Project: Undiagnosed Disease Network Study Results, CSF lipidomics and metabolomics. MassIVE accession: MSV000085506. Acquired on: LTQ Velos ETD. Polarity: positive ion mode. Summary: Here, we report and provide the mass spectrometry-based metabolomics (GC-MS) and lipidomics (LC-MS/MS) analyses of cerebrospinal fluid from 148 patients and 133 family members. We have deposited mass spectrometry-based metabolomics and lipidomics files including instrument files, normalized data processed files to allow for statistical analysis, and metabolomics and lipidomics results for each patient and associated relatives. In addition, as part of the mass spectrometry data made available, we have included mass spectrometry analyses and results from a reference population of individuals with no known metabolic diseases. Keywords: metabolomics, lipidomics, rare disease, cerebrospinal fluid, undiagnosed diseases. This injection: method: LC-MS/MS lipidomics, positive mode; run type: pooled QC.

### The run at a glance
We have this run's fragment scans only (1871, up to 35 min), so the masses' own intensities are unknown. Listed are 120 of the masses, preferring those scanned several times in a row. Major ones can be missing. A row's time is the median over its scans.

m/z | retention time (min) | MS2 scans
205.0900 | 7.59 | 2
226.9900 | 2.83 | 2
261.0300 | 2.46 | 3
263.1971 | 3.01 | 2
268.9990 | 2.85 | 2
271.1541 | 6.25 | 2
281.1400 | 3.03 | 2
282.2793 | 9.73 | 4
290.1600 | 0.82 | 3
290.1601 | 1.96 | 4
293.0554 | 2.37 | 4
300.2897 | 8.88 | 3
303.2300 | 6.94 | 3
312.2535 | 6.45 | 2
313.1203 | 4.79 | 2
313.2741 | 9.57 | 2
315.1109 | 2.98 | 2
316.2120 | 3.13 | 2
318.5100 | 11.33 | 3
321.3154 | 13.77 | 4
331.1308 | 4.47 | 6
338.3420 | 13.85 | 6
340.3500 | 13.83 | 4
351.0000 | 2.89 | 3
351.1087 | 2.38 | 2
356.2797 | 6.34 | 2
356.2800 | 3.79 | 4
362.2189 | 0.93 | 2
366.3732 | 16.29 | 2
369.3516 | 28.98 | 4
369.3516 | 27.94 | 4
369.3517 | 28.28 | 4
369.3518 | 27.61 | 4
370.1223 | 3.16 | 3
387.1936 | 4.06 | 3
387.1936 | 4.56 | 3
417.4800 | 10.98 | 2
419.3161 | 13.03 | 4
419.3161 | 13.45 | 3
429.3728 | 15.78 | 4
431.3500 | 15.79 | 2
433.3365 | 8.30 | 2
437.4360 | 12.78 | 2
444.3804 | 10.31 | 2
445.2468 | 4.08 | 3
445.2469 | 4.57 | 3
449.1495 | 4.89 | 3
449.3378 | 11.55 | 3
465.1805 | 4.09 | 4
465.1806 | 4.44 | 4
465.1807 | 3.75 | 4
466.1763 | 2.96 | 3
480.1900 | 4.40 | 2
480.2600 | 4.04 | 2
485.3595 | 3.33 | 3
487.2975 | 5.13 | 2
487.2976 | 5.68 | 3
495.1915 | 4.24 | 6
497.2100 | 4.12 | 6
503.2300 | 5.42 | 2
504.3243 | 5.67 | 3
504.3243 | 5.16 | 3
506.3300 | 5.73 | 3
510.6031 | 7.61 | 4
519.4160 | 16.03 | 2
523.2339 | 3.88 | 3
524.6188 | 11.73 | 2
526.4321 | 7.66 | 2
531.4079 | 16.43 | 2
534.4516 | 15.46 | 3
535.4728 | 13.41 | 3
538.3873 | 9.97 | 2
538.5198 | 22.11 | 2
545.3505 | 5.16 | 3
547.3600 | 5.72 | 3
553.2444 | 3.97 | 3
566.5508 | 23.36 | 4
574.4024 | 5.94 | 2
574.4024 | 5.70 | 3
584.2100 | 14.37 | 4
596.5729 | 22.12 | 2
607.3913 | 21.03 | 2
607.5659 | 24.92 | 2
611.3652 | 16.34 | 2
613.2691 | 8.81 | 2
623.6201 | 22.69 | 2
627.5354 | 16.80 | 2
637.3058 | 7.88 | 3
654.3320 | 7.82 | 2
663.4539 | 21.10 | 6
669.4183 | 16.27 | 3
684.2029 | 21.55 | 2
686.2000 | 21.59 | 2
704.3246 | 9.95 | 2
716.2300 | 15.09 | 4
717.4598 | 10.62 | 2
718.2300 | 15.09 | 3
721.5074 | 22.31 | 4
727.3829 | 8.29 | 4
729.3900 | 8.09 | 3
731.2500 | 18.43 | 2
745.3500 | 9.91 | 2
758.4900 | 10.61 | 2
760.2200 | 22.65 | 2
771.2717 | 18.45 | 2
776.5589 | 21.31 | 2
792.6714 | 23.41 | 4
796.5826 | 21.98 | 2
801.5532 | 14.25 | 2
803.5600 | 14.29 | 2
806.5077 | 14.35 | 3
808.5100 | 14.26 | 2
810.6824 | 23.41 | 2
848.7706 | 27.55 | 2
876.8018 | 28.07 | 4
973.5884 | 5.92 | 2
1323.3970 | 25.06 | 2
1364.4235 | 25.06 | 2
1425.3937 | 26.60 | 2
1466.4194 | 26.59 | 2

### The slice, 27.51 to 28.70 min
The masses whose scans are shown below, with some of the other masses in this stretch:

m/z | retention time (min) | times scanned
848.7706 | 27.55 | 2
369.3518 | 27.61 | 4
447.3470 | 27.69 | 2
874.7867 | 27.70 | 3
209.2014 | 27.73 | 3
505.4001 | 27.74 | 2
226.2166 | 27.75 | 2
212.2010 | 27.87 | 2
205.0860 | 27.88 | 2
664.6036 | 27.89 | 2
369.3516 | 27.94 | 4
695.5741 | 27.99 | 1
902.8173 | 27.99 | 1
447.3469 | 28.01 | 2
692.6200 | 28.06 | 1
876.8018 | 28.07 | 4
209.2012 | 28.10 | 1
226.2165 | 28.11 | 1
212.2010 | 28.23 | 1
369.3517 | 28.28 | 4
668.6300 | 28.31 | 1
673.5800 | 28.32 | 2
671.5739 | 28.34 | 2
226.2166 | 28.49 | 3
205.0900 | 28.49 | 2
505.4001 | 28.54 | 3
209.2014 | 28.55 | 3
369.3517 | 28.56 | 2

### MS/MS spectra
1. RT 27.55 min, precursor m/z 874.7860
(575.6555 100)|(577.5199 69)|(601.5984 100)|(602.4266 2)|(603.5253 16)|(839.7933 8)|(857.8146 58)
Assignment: Tentative composition C55H104NO6+.

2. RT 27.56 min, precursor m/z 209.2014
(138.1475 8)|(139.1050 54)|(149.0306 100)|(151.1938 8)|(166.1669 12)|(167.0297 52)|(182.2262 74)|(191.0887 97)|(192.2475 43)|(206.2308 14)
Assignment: Ion formula C13H25N2+; adduct and structure open. This scan alone may not settle the call.

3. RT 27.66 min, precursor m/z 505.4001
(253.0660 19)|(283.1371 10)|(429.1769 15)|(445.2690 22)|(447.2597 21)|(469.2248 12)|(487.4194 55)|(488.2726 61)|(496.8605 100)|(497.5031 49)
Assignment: Tentative composition C30H53N2O4+. This scan alone may not settle the call.

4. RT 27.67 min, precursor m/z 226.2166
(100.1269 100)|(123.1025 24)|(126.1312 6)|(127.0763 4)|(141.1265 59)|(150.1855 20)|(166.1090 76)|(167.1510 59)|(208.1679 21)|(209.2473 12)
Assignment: Tentative composition C14H28NO+. This scan alone may not settle the call.

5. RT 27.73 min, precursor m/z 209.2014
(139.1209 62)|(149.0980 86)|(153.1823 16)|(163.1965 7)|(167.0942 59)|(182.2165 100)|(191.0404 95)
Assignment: Ion formula C13H25N2+; adduct and structure open. This scan alone may not settle the call.

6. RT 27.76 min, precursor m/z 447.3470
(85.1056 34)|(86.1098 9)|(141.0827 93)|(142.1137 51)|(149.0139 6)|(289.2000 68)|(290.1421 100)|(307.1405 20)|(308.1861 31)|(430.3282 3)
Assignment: Tentative composition C28H47O4+. This scan alone may not settle the call. Much of the strong signal is not assigned to this ion.

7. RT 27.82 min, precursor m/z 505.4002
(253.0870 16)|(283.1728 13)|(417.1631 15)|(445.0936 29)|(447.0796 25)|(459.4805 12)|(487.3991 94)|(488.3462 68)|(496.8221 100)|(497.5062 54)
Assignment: Tentative composition C30H53N2O4+. This scan alone may not settle the call.

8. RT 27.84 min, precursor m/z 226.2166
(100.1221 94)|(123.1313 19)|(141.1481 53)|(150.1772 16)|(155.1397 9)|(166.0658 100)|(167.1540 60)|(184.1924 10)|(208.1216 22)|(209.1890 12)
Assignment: Tentative composition C14H28NO+. This scan alone may not settle the call.

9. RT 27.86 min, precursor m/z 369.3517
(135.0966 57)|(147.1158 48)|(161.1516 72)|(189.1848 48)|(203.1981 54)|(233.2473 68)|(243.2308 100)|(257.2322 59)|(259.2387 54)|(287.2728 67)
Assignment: Tentative composition C27H45+. This scan alone may not settle the call. Much of the strong signal is not assigned to this ion.

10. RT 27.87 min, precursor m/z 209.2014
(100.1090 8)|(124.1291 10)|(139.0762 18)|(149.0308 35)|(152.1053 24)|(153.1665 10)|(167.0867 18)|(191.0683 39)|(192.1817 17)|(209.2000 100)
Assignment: Ion formula C13H25N2+; adduct and structure open. This scan alone may not settle the call.

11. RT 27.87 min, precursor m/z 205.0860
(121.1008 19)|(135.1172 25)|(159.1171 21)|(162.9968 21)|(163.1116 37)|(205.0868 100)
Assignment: Ion formula C12H13O3+; adduct and structure open. This scan alone may not settle the call.

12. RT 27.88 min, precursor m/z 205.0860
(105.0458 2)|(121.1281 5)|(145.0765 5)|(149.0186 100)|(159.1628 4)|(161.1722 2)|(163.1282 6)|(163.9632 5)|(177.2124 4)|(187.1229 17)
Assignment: Tentative composition C12H13O3+. Much of the strong signal is not assigned to this ion.

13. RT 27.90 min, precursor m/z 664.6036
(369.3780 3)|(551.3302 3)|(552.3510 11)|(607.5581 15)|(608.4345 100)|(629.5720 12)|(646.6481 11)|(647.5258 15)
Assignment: Tentative composition C45H78NO2+. Much of the strong signal is not assigned to this ion.

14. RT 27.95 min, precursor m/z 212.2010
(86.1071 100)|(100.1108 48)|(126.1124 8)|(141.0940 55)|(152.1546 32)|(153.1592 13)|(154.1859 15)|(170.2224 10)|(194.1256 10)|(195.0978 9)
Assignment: Tentative composition C13H26NO+.

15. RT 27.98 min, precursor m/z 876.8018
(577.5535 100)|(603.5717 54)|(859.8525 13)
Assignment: Ion formula C55H106NO6+; adduct and structure open. This scan alone may not settle the call.

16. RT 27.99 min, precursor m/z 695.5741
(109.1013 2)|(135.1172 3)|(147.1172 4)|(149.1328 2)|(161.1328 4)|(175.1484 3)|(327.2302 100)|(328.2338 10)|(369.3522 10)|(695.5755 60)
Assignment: Likely the lipid CE 20:4 (C47H76O2, [M+Na]+).
Annotated peaks:
161.1328 C12H17+
327.2302 C20H32NaO2+
369.3522 C27H45+
695.5755 C47H76NaO2+ (precursor)

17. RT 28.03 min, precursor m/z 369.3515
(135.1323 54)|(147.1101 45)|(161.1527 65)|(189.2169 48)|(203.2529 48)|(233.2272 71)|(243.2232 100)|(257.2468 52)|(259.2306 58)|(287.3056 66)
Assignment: Tentative composition C27H45+. This scan alone may not settle the call. Much of the strong signal is not assigned to this ion.

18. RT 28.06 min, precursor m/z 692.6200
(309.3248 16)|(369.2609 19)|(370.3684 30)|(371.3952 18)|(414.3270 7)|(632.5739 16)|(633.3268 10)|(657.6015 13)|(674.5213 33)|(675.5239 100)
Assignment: Tentative composition C43H82NO5+. This scan alone may not settle the call.

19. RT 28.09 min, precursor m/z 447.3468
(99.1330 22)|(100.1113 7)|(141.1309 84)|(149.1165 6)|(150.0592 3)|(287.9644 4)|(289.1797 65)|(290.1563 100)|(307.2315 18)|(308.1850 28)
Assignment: Tentative composition C28H47O4+. Much of the strong signal is not assigned to this ion.

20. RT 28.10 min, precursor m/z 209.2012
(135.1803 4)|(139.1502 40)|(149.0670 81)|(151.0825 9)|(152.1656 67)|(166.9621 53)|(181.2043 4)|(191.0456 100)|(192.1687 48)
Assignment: Ion formula C13H25N2+; adduct and structure open. This scan alone may not settle the call.

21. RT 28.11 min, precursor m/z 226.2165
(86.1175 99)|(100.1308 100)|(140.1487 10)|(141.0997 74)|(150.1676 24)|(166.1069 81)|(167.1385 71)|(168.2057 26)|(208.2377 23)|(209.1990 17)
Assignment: Tentative composition C14H28NO+. This scan alone may not settle the call. Much of the strong signal is not assigned to this ion.

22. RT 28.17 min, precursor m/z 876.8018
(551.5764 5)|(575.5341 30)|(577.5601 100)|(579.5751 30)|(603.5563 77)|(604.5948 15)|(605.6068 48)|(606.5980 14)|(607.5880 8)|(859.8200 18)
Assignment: Tentative composition C55H106NO6+. This scan alone may not settle the call.

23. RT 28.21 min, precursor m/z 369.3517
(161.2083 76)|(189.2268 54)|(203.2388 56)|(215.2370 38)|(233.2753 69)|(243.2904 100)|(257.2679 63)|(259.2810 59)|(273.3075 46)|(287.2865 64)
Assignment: Ion formula C27H45+; adduct and structure open. This scan alone may not settle the call. Much of the strong signal is not assigned to this ion.

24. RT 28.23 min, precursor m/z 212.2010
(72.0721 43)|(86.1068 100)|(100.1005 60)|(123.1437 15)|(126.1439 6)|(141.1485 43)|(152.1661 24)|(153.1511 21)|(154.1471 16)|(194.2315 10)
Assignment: Tentative composition C13H26NO+. This scan alone may not settle the call. Much of the strong signal is not assigned to this ion.

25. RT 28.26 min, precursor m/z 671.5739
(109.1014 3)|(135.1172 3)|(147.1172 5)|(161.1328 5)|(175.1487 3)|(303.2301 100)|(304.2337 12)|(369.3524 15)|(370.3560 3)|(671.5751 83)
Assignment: Tentatively the lipid CE 18:2 (C45H76O2, [M+Na]+).
Annotated peaks:
147.1172 C11H15+
161.1328 C12H17+
303.2301 C18H32NaO2+
369.3524 C27H45+
671.5751 C45H76NaO2+ (precursor)

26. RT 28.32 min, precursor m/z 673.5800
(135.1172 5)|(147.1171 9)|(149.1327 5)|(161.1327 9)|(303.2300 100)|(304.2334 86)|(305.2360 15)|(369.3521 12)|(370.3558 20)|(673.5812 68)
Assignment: Tentative composition C45H76NaO2+. What was isolated is the M+2 isotope of that ion.

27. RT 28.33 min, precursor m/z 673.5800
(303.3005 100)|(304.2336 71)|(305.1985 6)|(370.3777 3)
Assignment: Tentative composition C45H76NaO2+. What was isolated is the M+2 isotope of that ion.

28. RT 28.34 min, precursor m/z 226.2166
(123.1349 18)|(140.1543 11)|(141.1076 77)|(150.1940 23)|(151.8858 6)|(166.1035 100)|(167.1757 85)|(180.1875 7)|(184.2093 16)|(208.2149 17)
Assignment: Tentative composition C14H28NO+. This scan alone may not settle the call.

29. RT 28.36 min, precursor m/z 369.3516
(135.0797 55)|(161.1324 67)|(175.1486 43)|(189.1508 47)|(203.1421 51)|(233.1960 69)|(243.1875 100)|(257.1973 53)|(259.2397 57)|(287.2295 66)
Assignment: Ion formula C27H45+; adduct and structure open. This scan alone may not settle the call. Much of the strong signal is not assigned to this ion.

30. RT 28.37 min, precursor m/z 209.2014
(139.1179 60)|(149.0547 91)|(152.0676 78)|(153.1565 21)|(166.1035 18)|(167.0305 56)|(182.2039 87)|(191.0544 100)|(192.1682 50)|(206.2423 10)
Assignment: Ion formula C13H25N2+; adduct and structure open. This scan alone may not settle the call.

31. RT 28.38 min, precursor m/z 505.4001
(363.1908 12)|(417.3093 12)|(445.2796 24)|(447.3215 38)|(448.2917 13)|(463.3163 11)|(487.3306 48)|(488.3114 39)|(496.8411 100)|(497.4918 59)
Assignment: Tentative composition C30H53N2O4+. This scan alone may not settle the call.

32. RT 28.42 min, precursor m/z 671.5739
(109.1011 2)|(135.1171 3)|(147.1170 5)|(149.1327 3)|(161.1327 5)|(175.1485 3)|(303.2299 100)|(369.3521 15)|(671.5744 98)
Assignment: Tentatively the lipid CE 18:2 (C45H76O2, [M+Na]+).
Annotated peaks:
147.1170 C11H15+
161.1327 C12H17+
303.2299 C18H32NaO2+
369.3521 C27H45+
671.5744 C45H76NaO2+ (precursor)

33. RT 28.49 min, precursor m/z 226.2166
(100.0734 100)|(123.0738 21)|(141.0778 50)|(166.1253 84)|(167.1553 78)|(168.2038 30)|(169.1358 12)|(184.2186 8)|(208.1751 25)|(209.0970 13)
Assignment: Tentative composition C14H28NO+. This scan alone may not settle the call.

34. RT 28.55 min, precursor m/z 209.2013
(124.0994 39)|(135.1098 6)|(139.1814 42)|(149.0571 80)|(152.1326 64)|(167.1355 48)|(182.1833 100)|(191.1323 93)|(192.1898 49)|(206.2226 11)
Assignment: Ion formula C13H25N2+; adduct and structure open. This scan alone may not settle the call.

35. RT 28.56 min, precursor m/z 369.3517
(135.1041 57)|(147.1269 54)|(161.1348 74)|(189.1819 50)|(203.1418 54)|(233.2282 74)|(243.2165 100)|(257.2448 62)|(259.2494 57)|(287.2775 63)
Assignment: Tentative composition C27H45+. This scan alone may not settle the call. Much of the strong signal is not assigned to this ion.

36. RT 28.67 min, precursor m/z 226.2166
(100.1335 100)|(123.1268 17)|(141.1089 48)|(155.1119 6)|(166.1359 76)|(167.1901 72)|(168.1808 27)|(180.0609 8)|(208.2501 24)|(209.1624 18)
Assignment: Tentative composition C14H28NO+. This scan alone may not settle the call.

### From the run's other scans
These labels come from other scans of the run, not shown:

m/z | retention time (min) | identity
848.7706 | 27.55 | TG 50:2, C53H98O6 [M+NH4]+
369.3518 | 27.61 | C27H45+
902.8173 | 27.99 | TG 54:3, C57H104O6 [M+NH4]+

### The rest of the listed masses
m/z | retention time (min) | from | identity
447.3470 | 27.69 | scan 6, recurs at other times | tentatively C28H47O4+ (the spectrum may be mixed) (perhaps background, or a peak's tail)
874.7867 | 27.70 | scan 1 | tentatively C55H104NO6+
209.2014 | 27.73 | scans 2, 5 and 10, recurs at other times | probably C13H25N2+ (perhaps background, or a peak's tail)
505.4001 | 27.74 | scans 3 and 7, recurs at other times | tentatively C30H53N2O4+ (perhaps background, or a peak's tail)
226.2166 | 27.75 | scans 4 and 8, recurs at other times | tentatively C14H28NO+ (perhaps background, or a peak's tail)
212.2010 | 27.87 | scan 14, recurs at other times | tentatively C13H26NO+ (perhaps background, or a peak's tail)
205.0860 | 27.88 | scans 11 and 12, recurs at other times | probably C12H13O3+ (perhaps background, or a peak's tail)
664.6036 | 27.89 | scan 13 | tentatively C45H78NO2+ (the spectrum may be mixed)
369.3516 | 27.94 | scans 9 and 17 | tentatively C27H45+ (the spectrum may be mixed)
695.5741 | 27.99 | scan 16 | likely CE 20:4, C47H76O2 [M+Na]+
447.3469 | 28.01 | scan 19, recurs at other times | tentatively C28H47O4+ (the spectrum may be mixed) (perhaps background, or a peak's tail)
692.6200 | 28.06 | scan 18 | tentatively C43H82NO5+
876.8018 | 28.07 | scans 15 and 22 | probably C55H106NO6+
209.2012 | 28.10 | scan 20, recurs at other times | probably C13H25N2+ (perhaps background, or a peak's tail)
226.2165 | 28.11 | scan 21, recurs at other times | tentatively C14H28NO+ (the spectrum may be mixed) (perhaps background, or a peak's tail)
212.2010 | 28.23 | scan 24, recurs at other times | tentatively C13H26NO+ (the spectrum may be mixed) (perhaps background, or a peak's tail)
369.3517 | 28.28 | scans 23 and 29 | probably C27H45+ (the spectrum may be mixed)
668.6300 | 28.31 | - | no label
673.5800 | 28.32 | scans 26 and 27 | perhaps an isotope peak of C45H76NaO2+
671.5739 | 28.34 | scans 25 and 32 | tentatively CE 18:2, C45H76O2 [M+Na]+
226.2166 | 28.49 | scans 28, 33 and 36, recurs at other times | tentatively C14H28NO+ (perhaps background, or a peak's tail)
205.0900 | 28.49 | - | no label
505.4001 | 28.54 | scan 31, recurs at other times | tentatively C30H53N2O4+ (perhaps background, or a peak's tail)
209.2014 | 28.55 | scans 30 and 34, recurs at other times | probably C13H25N2+ (perhaps background, or a peak's tail)
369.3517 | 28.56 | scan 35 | tentatively C27H45+ (the spectrum may be mixed)